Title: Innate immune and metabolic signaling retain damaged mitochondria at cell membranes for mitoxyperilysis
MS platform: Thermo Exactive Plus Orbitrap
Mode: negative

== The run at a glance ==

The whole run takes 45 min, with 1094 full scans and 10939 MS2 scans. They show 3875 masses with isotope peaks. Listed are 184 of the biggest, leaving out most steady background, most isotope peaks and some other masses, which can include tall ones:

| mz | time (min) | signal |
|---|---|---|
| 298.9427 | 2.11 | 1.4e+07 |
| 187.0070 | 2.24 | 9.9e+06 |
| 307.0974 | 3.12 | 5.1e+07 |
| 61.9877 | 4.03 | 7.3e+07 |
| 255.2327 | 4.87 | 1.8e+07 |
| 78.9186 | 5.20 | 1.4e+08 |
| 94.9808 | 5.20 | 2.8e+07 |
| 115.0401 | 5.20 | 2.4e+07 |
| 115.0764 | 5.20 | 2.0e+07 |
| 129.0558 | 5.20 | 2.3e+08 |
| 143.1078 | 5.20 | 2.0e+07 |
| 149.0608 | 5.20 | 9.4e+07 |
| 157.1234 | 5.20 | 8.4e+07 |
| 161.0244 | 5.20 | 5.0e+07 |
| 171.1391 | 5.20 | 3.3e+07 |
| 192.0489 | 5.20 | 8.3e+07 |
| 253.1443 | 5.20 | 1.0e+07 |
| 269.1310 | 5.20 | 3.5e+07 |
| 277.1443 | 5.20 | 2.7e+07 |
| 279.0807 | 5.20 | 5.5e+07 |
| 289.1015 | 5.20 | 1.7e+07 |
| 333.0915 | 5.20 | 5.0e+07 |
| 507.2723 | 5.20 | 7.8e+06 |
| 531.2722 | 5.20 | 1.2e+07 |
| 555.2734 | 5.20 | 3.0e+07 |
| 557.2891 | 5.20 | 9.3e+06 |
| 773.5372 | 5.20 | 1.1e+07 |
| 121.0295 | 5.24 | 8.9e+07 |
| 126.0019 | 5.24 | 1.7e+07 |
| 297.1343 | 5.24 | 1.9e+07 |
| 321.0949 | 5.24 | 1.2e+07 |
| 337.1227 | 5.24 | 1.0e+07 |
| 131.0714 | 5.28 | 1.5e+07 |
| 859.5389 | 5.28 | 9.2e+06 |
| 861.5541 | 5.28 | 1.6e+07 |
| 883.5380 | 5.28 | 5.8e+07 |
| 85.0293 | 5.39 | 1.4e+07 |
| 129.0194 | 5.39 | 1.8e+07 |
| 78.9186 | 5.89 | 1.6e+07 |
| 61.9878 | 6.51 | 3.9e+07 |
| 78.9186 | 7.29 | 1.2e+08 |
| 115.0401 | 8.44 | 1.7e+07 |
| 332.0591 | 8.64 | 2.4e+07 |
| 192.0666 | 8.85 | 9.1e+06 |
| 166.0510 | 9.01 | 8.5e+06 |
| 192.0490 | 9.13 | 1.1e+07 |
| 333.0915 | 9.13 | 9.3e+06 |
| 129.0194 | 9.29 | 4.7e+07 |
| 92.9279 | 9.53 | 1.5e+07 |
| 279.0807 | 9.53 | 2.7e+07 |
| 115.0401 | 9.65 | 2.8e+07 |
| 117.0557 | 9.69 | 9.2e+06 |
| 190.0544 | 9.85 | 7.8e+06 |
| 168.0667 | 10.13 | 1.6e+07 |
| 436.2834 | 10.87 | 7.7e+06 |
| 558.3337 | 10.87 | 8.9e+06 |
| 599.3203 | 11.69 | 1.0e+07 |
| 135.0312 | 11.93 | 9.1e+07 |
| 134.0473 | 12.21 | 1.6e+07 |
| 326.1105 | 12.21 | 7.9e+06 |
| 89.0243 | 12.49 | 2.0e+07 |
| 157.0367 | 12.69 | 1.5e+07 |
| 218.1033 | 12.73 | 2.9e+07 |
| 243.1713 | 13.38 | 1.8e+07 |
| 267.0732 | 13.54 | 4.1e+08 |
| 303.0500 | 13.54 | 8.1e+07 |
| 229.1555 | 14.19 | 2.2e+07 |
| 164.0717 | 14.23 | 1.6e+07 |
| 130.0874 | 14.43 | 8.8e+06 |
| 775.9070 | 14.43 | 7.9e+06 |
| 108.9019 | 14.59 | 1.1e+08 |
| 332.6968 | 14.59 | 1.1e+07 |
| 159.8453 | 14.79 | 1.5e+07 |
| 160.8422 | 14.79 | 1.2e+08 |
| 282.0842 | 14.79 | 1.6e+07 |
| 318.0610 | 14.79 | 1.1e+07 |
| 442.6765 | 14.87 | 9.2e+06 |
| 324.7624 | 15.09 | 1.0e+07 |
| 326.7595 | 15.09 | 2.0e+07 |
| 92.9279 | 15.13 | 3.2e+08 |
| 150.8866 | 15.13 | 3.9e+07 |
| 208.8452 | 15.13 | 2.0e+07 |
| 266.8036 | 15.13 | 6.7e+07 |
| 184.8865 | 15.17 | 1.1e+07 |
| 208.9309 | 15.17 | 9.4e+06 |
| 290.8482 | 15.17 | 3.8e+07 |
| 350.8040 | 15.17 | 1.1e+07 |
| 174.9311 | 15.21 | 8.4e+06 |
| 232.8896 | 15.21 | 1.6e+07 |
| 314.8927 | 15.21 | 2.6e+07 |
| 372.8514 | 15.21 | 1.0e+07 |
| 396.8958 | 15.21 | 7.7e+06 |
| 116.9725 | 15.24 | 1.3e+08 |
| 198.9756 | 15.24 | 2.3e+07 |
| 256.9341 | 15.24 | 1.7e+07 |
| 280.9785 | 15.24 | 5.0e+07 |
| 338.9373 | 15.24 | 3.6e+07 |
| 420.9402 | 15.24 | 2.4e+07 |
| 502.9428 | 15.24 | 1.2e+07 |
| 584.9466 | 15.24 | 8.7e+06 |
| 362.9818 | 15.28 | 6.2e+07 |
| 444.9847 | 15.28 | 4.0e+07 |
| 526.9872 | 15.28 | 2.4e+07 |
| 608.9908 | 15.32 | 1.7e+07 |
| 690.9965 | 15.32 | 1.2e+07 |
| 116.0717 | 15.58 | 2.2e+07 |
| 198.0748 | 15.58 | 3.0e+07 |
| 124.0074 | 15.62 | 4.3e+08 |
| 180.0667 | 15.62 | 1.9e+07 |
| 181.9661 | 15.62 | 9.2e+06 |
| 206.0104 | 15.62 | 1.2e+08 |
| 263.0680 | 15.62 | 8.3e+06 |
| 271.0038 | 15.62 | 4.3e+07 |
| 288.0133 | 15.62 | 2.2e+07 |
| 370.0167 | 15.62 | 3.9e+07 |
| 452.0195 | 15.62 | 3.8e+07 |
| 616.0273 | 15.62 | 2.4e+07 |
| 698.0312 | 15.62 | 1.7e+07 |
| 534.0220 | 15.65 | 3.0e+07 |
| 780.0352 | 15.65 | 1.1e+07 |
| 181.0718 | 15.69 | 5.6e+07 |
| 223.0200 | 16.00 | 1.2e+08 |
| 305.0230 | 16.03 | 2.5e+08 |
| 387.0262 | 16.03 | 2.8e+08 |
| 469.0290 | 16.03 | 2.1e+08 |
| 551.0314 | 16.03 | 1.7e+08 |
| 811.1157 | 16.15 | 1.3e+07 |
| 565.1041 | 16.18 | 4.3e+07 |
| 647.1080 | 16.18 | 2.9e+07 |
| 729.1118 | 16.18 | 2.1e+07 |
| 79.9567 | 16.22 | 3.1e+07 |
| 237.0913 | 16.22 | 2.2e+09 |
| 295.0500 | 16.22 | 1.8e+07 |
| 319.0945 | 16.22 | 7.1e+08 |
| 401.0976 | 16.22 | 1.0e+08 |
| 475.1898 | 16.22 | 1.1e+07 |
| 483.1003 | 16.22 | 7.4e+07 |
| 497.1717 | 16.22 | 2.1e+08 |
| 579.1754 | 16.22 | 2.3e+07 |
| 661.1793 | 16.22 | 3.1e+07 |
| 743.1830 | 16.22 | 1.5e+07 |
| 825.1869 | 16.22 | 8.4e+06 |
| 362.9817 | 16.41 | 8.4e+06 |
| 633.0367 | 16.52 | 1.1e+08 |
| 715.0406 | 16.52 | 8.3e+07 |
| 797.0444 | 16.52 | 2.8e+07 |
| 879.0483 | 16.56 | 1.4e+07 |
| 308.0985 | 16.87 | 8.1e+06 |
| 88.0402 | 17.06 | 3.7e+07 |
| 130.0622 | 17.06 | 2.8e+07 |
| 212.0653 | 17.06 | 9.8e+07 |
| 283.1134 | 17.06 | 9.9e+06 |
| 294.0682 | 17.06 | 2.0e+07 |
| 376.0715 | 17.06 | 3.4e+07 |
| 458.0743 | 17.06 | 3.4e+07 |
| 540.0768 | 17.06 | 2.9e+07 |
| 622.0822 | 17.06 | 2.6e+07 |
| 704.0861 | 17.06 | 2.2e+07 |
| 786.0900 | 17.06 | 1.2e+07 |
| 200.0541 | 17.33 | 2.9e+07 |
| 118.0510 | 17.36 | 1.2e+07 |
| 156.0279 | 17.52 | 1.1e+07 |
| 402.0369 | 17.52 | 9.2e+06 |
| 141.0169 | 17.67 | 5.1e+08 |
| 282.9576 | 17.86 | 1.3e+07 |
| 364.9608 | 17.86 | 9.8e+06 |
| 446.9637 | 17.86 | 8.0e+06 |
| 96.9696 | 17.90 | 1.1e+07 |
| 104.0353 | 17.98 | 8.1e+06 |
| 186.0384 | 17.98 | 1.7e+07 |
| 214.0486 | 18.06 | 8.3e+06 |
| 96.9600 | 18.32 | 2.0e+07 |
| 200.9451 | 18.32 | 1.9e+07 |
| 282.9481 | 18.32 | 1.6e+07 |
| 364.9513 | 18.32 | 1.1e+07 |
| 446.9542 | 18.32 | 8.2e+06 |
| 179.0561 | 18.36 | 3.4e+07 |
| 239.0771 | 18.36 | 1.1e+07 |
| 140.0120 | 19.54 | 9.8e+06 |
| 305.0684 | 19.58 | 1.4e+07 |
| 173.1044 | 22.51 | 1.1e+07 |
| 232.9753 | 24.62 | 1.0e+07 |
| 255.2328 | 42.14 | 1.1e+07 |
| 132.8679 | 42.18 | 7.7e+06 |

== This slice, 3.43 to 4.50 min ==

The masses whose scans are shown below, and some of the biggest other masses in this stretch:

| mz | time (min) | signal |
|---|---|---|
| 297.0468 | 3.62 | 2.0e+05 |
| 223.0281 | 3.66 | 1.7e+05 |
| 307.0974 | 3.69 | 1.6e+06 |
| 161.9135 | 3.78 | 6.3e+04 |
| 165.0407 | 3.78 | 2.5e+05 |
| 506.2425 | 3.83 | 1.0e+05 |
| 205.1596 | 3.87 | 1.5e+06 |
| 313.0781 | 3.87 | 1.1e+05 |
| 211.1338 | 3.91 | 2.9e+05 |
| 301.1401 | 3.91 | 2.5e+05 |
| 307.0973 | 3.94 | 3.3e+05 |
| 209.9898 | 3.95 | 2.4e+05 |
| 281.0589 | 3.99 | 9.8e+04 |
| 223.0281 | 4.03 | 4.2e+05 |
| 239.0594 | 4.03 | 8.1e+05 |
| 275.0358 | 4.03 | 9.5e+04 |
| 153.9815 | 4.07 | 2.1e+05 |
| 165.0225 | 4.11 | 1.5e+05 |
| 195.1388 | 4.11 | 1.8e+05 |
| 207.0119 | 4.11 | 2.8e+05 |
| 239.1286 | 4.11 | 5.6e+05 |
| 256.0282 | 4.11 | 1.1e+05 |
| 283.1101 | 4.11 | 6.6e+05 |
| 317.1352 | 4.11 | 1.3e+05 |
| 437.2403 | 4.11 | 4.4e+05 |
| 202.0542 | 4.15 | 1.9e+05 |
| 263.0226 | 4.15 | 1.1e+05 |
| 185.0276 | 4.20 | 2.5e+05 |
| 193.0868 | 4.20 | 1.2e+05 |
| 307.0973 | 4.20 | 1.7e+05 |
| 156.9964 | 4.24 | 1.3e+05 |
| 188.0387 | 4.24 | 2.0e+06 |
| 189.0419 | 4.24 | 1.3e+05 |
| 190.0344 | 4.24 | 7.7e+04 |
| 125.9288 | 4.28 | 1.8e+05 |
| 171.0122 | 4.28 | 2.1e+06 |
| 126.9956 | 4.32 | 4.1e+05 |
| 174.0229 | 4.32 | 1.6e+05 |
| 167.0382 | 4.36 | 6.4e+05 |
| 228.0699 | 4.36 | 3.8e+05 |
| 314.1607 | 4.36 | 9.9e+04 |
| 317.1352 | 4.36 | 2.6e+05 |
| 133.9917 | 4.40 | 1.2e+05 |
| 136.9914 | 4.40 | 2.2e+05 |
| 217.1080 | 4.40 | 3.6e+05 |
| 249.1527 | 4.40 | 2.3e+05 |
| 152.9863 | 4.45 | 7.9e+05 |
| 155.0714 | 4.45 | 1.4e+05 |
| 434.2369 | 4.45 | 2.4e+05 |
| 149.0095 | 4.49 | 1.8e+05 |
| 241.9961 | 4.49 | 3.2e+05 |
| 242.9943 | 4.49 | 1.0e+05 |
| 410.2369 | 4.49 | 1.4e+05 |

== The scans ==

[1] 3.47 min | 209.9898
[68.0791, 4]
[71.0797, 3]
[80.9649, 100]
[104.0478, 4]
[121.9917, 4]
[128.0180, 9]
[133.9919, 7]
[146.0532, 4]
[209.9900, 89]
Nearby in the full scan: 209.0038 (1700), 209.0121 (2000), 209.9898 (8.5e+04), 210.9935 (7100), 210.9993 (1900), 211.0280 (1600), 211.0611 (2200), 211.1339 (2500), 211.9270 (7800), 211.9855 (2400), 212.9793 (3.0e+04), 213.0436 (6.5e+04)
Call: C5H8NO4S2-; most likely C5H9NO4S2 as [M-H]-. No structure assigned.
Assigned peaks:
  m/z 80.9649 HO3S-
  m/z 128.0180 C5H6NOS- (H2O3S lost)
  m/z 133.9919 C3H4NO3S- (C2H4OS lost)
  m/z 209.9900 C5H8NO4S2- (precursor)

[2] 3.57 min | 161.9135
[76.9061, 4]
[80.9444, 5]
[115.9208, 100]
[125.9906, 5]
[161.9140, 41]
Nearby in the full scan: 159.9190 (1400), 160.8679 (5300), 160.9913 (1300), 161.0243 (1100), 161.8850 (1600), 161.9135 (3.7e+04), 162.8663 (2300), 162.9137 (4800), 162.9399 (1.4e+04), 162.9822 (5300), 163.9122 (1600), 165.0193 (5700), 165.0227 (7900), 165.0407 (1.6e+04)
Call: Likely inorganic or metal-containing ion.

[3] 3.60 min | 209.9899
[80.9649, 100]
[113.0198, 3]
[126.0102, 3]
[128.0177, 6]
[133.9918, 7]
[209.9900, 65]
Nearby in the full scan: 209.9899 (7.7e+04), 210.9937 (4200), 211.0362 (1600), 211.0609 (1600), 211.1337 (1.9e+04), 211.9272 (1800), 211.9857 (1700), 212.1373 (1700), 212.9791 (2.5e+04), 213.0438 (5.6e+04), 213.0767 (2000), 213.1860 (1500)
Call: C5H8NO4S2-; most likely C5H9NO4S2 as [M-H]-. No structure assigned.
Assigned peaks:
  m/z 80.9649 HO3S-
  m/z 128.0177 C5H6NOS- (H2O3S lost)
  m/z 133.9918 C3H4NO3S- (C2H4OS lost)
  m/z 209.9900 C5H8NO4S2- (precursor)

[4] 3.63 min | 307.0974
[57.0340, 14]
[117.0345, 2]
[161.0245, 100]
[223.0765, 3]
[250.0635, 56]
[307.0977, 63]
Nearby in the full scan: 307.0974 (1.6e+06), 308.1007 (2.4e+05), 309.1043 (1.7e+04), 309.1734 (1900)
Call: C19H15O4-; most likely C19H16O4 as [M-H]-. No structure assigned. Class: Coumarins and derivatives.
Assigned peaks:
  m/z 57.0340 C3H5O-
  m/z 161.0245 C9H5O3-
  m/z 250.0635 C16H10O3-•
  m/z 307.0977 C19H15O4- (precursor)

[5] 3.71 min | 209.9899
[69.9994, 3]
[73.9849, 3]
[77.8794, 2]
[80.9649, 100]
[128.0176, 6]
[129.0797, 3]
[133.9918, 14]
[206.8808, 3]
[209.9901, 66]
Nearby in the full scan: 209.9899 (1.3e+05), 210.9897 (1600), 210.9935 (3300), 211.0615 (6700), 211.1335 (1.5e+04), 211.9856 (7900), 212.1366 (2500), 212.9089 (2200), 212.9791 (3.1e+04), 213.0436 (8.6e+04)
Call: C5H8NO4S2-; most likely C5H9NO4S2 as [M-H]-. No structure assigned.
Assigned peaks:
  m/z 80.9649 HO3S-
  m/z 128.0176 C5H6NOS- (H2O3S lost)
  m/z 133.9918 C3H4NO3S- (C2H4OS lost)
  m/z 209.9901 C5H8NO4S2- (precursor)

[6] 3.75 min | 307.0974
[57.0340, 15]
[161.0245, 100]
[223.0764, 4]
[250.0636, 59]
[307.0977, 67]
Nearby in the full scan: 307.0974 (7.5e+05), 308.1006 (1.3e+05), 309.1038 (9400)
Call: C19H15O4-; most likely C19H16O4 as [M-H]-. No structure assigned. Class: Coumarins and derivatives.
Assigned peaks:
  m/z 57.0340 C3H5O-
  m/z 161.0245 C9H5O3-
  m/z 250.0636 C16H10O3-•
  m/z 307.0977 C19H15O4- (precursor)

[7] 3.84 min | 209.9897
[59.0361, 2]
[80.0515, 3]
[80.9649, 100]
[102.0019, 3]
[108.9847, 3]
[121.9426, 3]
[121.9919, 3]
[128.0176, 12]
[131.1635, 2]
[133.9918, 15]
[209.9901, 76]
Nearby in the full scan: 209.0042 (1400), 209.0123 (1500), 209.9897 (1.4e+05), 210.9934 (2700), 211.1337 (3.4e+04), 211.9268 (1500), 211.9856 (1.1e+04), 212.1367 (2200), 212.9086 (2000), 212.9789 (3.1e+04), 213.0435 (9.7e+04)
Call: C5H8NO4S2-; most likely C5H9NO4S2 as [M-H]-. No structure assigned.
Assigned peaks:
  m/z 80.9649 HO3S-
  m/z 128.0176 C5H6NOS- (H2O3S lost)
  m/z 133.9918 C3H4NO3S- (C2H4OS lost)
  m/z 209.9901 C5H8NO4S2- (precursor)

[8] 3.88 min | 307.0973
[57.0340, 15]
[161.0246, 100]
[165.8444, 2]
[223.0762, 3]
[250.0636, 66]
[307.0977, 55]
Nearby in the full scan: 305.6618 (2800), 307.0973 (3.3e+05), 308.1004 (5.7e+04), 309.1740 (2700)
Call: C19H15O4-; most likely C19H16O4 as [M-H]-. No structure assigned.
Assigned peaks:
  m/z 57.0340 C3H5O-
  m/z 161.0246 C9H5O3-
  m/z 250.0636 C16H10O3-•
  m/z 307.0977 C19H15O4- (precursor)

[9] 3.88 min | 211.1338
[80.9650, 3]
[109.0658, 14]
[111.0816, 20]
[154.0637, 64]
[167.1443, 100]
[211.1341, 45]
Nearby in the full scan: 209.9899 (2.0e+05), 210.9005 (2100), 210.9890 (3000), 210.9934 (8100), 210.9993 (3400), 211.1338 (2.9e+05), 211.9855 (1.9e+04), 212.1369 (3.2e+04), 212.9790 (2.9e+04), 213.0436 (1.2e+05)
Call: C12H19O3-; most likely C12H20O3 as [M-H]-. No structure assigned.
Assigned peaks:
  m/z 109.0658 C7H9O-
  m/z 111.0816 C7H11O-
  m/z 154.0637 C8H10O3-•
  m/z 167.1443 C11H19O- (CO2 lost)
  m/z 211.1341 C12H19O3- (precursor)
Ranked candidates for C12H20O3 [M-H]-:
  2-tert-butyl-5,5-dimethyl-4-oxohex-2-enoic acid, CC(C)(C)C(=O)C=C(C(=O)O)C(C)(C)C, p=0.06
  3,3-bis(2-methylpropyl)oxolane-2,5-dione, CC(C)CC1(CC(C)C)CC(=O)OC1=O, p=0.06
  3,5-ditert-butyl-5-hydroxyfuran-2-one, CC(C)(C)C1=CC(O)(C(C)(C)C)OC1=O, p=0.06
  3,4-ditert-butyloxolane-2,5-dione, CC(C)(C)C1C(=O)OC(=O)C1C(C)(C)C, p=0.03
  not listed, p=0.79

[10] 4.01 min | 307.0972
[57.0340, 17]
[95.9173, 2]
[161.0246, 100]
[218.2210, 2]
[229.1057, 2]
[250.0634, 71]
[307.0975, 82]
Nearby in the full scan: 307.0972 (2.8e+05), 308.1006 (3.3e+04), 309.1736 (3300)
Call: C19H15O4-; most likely C19H16O4 as [M-H]-. No structure assigned. Class: Coumarins and derivatives.
Assigned peaks:
  m/z 57.0340 C3H5O-
  m/z 161.0246 C9H5O3-
  m/z 250.0634 C16H10O3-•
  m/z 307.0975 C19H15O4- (precursor)

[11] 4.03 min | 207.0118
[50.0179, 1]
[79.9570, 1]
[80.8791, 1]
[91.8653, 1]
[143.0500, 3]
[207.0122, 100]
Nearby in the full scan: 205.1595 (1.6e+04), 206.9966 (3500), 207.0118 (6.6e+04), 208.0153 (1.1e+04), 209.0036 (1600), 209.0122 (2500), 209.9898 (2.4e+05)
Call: C10H7O3S-; most likely C10H8O3S as [M-H]-. No structure assigned.
Assigned peaks:
  m/z 143.0500 C10H7O- (O2S lost)
  m/z 207.0122 C10H7O3S- (precursor)
Ranked candidates for C10H8O3S [M-H]-:
  2-Naphthalenesulfonic acid, O=S(=O)(O)c1ccc2ccccc2c1, p=0.48
  1-naphthalenesulfonate, O=S(=O)(O)c1cccc2ccccc12, p=0.42
  not listed, p=0.10

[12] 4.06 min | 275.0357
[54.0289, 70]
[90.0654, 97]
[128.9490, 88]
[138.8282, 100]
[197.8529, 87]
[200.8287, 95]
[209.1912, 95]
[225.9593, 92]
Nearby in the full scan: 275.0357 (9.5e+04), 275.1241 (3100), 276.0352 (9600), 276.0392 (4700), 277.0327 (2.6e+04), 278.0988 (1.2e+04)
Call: Likely inorganic or metal-containing ion.

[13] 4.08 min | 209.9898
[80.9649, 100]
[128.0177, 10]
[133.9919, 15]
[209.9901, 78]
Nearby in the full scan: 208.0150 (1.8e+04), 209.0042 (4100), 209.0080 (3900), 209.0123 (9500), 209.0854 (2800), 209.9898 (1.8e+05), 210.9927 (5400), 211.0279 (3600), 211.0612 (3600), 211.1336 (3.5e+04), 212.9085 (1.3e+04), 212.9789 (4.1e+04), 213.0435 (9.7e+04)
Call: C5H8NO4S2-; most likely C5H9NO4S2 as [M-H]-. No structure assigned.
Assigned peaks:
  m/z 80.9649 HO3S-
  m/z 128.0177 C5H6NOS- (H2O3S lost)
  m/z 133.9919 C3H4NO3S- (C2H4OS lost)
  m/z 209.9901 C5H8NO4S2- (precursor)

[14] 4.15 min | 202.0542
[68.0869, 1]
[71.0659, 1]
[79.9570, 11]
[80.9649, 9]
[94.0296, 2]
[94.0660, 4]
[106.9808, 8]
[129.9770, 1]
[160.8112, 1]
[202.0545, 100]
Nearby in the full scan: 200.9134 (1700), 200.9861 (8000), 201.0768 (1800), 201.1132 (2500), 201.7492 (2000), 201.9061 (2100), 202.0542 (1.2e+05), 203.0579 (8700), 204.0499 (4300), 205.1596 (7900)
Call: The ion is C8H12NO3S-.
Assigned peaks:
  m/z 80.9649 HO3S-
  m/z 94.0296 C5H4NO-
  m/z 94.0660 C6H8N-
  m/z 106.9808 C2H3O3S- (C6H9N lost)
  m/z 202.0545 C8H12NO3S- (precursor)

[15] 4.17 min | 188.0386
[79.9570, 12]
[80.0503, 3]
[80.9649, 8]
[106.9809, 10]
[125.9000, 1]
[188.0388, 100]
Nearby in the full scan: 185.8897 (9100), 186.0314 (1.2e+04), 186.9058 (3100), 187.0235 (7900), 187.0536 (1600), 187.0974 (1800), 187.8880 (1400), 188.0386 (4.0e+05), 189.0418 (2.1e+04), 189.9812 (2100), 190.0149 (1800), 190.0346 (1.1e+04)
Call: The ion is C7H10NO3S-.
Assigned peaks:
  m/z 80.0503 C5H6N-
  m/z 80.9649 HO3S-
  m/z 106.9809 C2H3O3S- (C5H7N lost)
  m/z 188.0388 C7H10NO3S- (precursor)

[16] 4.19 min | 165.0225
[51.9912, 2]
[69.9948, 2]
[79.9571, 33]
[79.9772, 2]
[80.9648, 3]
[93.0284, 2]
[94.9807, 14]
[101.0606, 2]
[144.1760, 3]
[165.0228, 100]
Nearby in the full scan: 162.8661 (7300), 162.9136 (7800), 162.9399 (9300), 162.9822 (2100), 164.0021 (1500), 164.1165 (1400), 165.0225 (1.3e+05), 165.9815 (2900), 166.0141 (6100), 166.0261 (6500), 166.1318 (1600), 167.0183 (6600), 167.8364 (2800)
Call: C5H9O4S-; most likely C5H10O4S as [M-H]-. No structure assigned.
Assigned peaks:
  m/z 80.9648 HO3S- (C5H8O lost)
  m/z 94.9807 CH3O3S- (C4H6O lost)
  m/z 101.0606 C5H9O2- (O2S lost)
  m/z 165.0228 C5H9O4S- (precursor)
Ranked candidates for C5H10O4S [M-H]-:
  4-hydroxy-2-methylbut-2-ene-1-sulfonic acid, CC(=CCO)CS(=O)(=O)O, p=0.11
  5-oxopentane-1-sulfonic acid, O=CCCCCS(=O)(=O)O, p=0.03
  not listed, p=0.86

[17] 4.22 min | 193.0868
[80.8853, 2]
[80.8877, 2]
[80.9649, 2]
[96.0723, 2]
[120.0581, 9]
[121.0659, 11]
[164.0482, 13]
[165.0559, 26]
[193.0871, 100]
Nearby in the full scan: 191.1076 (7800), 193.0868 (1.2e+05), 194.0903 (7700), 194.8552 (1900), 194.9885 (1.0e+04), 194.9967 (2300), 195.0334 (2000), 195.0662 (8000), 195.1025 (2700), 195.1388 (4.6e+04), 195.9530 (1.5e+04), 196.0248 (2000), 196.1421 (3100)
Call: C11H13O3-; most likely C11H14O3 as [M-H]-. No structure assigned. Class: Benzene and substituted derivatives.
Assigned peaks:
  m/z 120.0581 C8H8O-•
  m/z 121.0659 C8H9O- (C3H4O2 lost)
  m/z 164.0482 C9H8O3-•
  m/z 165.0559 C9H9O3- (C2H4 lost)
  m/z 193.0871 C11H13O3- (precursor)

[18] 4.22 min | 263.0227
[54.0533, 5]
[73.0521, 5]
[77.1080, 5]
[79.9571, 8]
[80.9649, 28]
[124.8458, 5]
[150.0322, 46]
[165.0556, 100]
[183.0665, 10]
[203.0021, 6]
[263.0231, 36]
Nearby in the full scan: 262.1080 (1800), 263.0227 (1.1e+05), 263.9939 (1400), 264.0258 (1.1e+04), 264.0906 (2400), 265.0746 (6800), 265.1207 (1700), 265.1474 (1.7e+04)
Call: C9H11O7S-; most likely C9H12O7S as [M-H]-. No structure assigned.
Assigned peaks:
  m/z 80.9649 HO3S-
  m/z 150.0322 C8H6O3-•
  m/z 165.0556 C9H9O3- (H2O4S lost)
  m/z 183.0665 C9H11O4- (SO3 lost)
  m/z 203.0021 C7H7O5S- (C2H4O2 lost)
  m/z 263.0231 C9H11O7S- (precursor)

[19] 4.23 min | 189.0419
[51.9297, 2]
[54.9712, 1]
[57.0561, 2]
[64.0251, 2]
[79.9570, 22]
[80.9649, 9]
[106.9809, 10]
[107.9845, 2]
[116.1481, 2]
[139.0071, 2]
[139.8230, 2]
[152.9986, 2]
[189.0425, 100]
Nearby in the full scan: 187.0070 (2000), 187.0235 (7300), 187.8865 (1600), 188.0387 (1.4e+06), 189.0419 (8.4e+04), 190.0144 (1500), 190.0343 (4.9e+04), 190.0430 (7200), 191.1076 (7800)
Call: C7H10NO3S-; most likely C7H11NO3S as [M-H]-. No structure assigned. What was isolated is the M+1 isotope of that ion.

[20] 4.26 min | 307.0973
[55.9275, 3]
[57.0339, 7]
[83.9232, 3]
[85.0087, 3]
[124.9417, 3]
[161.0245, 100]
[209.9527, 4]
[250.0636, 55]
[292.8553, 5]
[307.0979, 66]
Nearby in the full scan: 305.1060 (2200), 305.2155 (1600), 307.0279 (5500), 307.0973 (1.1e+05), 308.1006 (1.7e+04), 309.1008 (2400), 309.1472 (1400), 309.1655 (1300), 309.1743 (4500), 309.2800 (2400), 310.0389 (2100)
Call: C19H15O4-; most likely C19H16O4 as [M-H]-. No structure assigned. Class: Coumarins and derivatives.
Assigned peaks:
  m/z 57.0339 C3H5O-
  m/z 161.0245 C9H5O3-
  m/z 250.0636 C16H10O3-•
  m/z 307.0979 C19H15O4- (precursor)

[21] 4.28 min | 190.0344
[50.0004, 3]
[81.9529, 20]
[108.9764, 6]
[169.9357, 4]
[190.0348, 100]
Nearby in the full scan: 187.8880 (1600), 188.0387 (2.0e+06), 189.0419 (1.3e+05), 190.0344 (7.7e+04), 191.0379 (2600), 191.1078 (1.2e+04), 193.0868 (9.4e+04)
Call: Likely inorganic or metal-containing ion.

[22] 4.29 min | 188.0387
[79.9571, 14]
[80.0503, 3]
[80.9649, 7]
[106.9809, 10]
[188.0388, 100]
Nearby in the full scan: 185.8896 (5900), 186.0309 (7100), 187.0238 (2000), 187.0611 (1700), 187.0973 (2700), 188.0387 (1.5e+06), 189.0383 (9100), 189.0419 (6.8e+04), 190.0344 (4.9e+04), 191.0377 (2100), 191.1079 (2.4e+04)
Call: The ion is C7H10NO3S-.
Assigned peaks:
  m/z 80.0503 C5H6N-
  m/z 80.9649 HO3S-
  m/z 106.9809 C2H3O3S- (C5H7N lost)
  m/z 188.0388 C7H10NO3S- (precursor)

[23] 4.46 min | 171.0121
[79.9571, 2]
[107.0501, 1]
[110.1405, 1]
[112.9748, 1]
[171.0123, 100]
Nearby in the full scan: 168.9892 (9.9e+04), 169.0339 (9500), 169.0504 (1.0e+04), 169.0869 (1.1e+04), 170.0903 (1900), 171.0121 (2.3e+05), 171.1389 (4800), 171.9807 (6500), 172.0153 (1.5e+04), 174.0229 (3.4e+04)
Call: C7H7O3S-; most likely C7H8O3S as [M-H]-. No structure assigned.
Assigned peaks:
  m/z 107.0501 C7H7O- (O2S lost)
  m/z 171.0123 C7H7O3S- (precursor)
Ranked candidates for C7H8O3S [M-H]-:
  p-Toluenesulfonic acid, Cc1ccc(S(=O)(=O)O)cc1, p=0.48
  2-Methylbenzenesulfonic acid, Cc1ccccc1S(=O)(=O)O, p=0.22
  3-methylbenzenesulfonic acid, Cc1cccc(S(=O)(=O)O)c1, p=0.05
  not listed, p=0.25

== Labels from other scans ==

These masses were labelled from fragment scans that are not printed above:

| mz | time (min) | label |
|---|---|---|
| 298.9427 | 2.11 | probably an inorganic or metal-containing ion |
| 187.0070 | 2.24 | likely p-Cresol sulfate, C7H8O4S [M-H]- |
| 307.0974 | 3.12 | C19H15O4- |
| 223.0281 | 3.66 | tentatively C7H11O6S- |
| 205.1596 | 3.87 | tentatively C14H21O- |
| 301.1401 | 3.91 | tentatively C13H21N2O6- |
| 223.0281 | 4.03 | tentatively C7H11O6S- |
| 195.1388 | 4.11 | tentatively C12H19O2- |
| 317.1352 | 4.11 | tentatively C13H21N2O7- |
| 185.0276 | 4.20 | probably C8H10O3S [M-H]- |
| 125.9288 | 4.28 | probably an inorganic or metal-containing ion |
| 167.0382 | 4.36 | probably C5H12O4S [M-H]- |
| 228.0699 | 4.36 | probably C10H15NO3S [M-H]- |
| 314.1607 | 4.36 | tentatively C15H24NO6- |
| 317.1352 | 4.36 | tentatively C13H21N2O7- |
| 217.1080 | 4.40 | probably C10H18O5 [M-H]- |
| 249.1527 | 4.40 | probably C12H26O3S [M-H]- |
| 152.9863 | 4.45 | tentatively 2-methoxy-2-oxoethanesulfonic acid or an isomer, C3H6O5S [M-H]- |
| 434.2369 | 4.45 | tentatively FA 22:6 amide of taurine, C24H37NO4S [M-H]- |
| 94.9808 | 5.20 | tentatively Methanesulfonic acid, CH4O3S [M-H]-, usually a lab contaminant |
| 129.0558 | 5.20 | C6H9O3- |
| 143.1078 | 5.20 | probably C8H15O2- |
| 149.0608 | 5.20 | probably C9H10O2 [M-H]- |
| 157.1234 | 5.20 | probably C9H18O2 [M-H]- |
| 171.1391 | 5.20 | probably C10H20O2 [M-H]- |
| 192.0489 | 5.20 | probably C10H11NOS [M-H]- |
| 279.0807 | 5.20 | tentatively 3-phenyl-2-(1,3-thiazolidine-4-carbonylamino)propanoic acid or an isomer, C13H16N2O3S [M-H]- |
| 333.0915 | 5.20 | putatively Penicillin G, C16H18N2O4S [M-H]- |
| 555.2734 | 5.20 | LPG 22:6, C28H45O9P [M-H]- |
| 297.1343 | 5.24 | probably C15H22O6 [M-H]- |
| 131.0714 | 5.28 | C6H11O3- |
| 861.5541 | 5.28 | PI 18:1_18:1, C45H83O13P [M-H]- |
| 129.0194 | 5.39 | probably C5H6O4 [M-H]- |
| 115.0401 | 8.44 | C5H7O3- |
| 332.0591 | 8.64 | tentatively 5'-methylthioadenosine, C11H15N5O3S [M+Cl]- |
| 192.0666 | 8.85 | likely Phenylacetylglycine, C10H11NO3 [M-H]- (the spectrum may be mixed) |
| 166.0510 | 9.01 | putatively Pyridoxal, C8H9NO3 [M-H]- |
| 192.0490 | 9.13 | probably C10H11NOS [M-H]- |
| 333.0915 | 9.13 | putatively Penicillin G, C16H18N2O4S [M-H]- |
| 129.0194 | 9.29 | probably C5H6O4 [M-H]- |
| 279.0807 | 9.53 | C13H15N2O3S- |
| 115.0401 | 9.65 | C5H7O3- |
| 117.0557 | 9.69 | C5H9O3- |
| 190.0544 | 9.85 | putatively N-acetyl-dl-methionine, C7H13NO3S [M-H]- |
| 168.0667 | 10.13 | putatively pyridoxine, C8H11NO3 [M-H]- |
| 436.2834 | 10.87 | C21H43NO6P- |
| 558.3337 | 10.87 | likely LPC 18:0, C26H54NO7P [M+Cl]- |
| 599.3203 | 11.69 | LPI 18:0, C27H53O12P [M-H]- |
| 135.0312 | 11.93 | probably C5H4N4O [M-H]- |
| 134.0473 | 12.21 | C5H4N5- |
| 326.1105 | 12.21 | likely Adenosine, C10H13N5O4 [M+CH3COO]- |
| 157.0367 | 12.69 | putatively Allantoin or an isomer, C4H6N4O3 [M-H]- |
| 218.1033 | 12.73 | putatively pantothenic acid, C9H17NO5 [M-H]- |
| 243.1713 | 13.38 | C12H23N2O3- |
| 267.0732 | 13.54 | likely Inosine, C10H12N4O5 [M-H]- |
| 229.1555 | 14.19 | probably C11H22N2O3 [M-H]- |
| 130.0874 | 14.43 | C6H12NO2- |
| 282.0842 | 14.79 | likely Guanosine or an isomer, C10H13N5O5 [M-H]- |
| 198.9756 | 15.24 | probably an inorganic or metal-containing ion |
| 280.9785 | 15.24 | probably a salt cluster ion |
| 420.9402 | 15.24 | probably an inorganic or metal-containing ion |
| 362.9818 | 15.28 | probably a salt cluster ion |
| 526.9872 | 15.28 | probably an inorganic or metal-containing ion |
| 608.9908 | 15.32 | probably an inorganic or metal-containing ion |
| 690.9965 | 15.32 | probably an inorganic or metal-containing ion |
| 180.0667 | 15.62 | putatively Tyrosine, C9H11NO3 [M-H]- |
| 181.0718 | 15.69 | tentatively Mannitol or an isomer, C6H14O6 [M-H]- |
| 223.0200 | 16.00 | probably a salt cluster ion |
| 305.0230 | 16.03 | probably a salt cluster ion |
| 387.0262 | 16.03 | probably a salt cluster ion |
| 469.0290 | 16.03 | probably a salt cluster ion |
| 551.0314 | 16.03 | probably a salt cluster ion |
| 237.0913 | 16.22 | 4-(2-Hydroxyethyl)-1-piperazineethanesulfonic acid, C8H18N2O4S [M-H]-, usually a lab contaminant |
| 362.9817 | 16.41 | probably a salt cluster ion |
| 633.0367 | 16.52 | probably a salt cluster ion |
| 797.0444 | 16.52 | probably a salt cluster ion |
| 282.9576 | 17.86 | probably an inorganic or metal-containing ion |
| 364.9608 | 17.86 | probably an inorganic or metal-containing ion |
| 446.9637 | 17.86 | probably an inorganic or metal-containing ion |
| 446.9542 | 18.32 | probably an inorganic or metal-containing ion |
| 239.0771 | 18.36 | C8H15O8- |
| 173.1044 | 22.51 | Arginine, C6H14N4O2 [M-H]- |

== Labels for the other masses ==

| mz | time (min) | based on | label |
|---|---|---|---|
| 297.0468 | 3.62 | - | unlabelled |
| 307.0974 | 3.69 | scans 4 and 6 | probably C19H16O4 [M-H]- |
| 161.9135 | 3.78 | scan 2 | probably an inorganic or metal-containing ion |
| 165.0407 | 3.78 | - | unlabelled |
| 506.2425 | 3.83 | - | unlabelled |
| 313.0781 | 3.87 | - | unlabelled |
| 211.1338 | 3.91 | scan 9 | probably C12H20O3 [M-H]- |
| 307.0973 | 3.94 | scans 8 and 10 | probably C19H16O4 [M-H]- |
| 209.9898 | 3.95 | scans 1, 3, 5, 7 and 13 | probably C5H9NO4S2 [M-H]- |
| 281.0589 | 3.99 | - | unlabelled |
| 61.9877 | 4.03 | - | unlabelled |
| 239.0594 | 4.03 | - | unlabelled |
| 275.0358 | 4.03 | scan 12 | probably an inorganic or metal-containing ion |
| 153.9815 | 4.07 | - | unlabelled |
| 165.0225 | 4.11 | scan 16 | probably C5H10O4S [M-H]- |
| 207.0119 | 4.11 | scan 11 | probably C10H8O3S [M-H]- |
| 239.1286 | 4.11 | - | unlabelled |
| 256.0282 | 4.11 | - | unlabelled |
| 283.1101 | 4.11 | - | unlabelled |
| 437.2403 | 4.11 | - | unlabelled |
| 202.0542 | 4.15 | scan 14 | C8H12NO3S- |
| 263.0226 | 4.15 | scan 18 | probably C9H12O7S [M-H]- |
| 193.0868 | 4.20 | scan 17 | probably C11H14O3 [M-H]- |
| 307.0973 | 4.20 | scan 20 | probably C19H16O4 [M-H]- |
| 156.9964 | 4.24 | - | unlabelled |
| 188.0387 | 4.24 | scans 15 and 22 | C7H10NO3S- |
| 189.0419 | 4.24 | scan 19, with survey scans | probably an isotope peak of 188.0387 |
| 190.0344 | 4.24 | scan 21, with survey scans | probably an isotope peak of 188.0387 |
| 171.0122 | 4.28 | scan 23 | probably C7H8O3S [M-H]- |
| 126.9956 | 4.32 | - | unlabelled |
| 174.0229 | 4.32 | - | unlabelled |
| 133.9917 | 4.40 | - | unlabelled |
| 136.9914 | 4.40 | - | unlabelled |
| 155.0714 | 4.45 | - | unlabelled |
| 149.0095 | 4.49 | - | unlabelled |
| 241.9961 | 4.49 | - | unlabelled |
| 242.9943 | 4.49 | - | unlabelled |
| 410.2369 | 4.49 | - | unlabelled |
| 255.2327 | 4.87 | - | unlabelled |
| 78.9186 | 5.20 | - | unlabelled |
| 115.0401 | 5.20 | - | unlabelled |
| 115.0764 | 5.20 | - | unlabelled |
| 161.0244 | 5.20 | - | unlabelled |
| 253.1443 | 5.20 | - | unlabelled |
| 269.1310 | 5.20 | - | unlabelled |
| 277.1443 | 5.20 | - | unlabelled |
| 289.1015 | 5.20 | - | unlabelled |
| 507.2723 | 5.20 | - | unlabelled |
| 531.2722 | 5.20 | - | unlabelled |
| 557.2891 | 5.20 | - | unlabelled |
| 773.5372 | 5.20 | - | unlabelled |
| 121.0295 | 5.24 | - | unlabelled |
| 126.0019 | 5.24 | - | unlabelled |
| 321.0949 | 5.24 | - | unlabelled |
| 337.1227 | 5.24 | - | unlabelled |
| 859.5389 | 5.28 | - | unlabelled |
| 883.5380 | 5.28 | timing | probably [M+Na-2H]- of the molecule that gives 861.5541 (PI 18:1_18:1) |
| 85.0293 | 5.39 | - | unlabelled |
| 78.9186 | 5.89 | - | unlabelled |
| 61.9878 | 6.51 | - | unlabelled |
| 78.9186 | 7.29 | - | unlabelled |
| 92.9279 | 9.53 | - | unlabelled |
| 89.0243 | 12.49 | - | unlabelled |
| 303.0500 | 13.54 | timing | probably [M+Cl]- of the molecule that gives 267.0732 (likely Inosine) |
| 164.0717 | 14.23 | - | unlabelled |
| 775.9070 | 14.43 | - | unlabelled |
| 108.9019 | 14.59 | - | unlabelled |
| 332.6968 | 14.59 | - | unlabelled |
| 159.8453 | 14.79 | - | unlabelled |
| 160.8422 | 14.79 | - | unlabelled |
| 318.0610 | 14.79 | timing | probably [M+Cl]- of the molecule that gives 282.0842 (likely Guanosine or an isomer) |
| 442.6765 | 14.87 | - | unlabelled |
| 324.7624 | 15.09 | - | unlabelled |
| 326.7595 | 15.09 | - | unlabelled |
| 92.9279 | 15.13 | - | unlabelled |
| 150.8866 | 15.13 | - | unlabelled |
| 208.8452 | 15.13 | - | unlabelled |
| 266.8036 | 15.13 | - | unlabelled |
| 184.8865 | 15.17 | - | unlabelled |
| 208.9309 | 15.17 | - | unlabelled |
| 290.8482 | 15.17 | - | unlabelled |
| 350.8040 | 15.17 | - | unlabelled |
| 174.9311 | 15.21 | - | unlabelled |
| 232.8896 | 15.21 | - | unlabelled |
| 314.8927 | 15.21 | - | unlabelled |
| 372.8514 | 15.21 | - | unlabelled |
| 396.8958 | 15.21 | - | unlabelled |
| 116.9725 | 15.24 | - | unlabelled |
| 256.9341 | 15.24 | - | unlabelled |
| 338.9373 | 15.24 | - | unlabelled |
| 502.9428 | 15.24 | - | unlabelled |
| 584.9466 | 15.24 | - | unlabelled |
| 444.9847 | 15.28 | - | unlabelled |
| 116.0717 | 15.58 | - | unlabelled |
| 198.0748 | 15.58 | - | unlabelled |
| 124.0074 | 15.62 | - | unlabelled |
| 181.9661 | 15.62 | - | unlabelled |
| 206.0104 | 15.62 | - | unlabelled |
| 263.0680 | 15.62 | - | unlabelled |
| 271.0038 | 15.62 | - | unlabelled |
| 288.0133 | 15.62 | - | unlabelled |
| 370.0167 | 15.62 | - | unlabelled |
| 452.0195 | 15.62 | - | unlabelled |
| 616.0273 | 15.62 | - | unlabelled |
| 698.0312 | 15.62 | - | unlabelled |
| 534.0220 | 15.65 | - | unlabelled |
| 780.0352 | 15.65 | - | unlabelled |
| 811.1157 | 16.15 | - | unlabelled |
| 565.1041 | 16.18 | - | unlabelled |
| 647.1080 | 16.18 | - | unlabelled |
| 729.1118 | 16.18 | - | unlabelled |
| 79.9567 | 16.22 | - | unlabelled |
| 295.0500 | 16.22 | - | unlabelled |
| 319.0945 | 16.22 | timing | probably [M-H+CH3COONa]- of the molecule that gives 237.0913 (C8H18N2O4S), usually a lab contaminant |
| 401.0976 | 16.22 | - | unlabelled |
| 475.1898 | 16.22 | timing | probably [2M-H]- of the molecule that gives 237.0913 (C8H18N2O4S), usually a lab contaminant |
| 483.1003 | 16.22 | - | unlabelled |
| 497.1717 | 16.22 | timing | probably [2M+Na-2H]- of the molecule that gives 237.0913 (C8H18N2O4S), usually a lab contaminant |
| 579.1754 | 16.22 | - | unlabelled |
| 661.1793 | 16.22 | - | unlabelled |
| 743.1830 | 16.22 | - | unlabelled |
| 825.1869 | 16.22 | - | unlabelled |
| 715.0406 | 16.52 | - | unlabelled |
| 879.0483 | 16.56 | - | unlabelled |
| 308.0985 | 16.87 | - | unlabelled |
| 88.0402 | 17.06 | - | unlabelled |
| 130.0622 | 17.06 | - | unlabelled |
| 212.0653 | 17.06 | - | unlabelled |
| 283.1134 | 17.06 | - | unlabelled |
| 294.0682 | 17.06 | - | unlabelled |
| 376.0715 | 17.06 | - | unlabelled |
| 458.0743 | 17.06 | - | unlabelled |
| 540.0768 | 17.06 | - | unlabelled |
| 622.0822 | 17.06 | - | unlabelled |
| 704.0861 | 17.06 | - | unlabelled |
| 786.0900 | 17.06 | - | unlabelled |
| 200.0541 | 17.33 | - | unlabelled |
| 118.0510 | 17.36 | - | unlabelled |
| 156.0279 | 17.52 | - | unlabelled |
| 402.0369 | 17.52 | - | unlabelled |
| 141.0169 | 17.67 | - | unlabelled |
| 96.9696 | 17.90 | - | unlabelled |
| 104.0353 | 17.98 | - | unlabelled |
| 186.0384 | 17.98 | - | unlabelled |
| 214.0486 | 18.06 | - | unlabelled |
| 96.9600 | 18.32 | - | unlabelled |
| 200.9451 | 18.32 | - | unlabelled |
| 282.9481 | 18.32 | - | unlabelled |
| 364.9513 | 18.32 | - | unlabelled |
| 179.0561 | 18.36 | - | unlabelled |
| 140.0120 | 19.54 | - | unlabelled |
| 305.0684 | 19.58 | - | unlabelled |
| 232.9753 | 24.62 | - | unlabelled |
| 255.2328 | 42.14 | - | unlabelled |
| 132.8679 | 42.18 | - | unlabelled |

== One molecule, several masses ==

- At 5.28 min, 2 masses probably come from one molecule, PI 18:1_18:1 (C45H83O13P): 861.5541 [M-H]- and 883.5380 [M+Na-2H]-.
- At 13.54 min, 2 masses probably come from one molecule, likely Inosine (C10H12N4O5): 267.0732 [M-H]- and 303.0500 [M+Cl]-.
- At 14.79 min, 2 masses probably come from one molecule, likely Guanosine or an isomer (C10H13N5O5): 282.0842 [M-H]- and 318.0610 [M+Cl]-.
- At 16.22 min, 4 masses probably come from one molecule, 4-(2-Hydroxyethyl)-1-piperazineethanesulfonic acid (C8H18N2O4S), usually a lab contaminant: 237.0913 [M-H]-, 319.0945 [M-H+CH3COONa]-, 475.1898 [2M-H]- and 497.1717 [2M+Na-2H]-.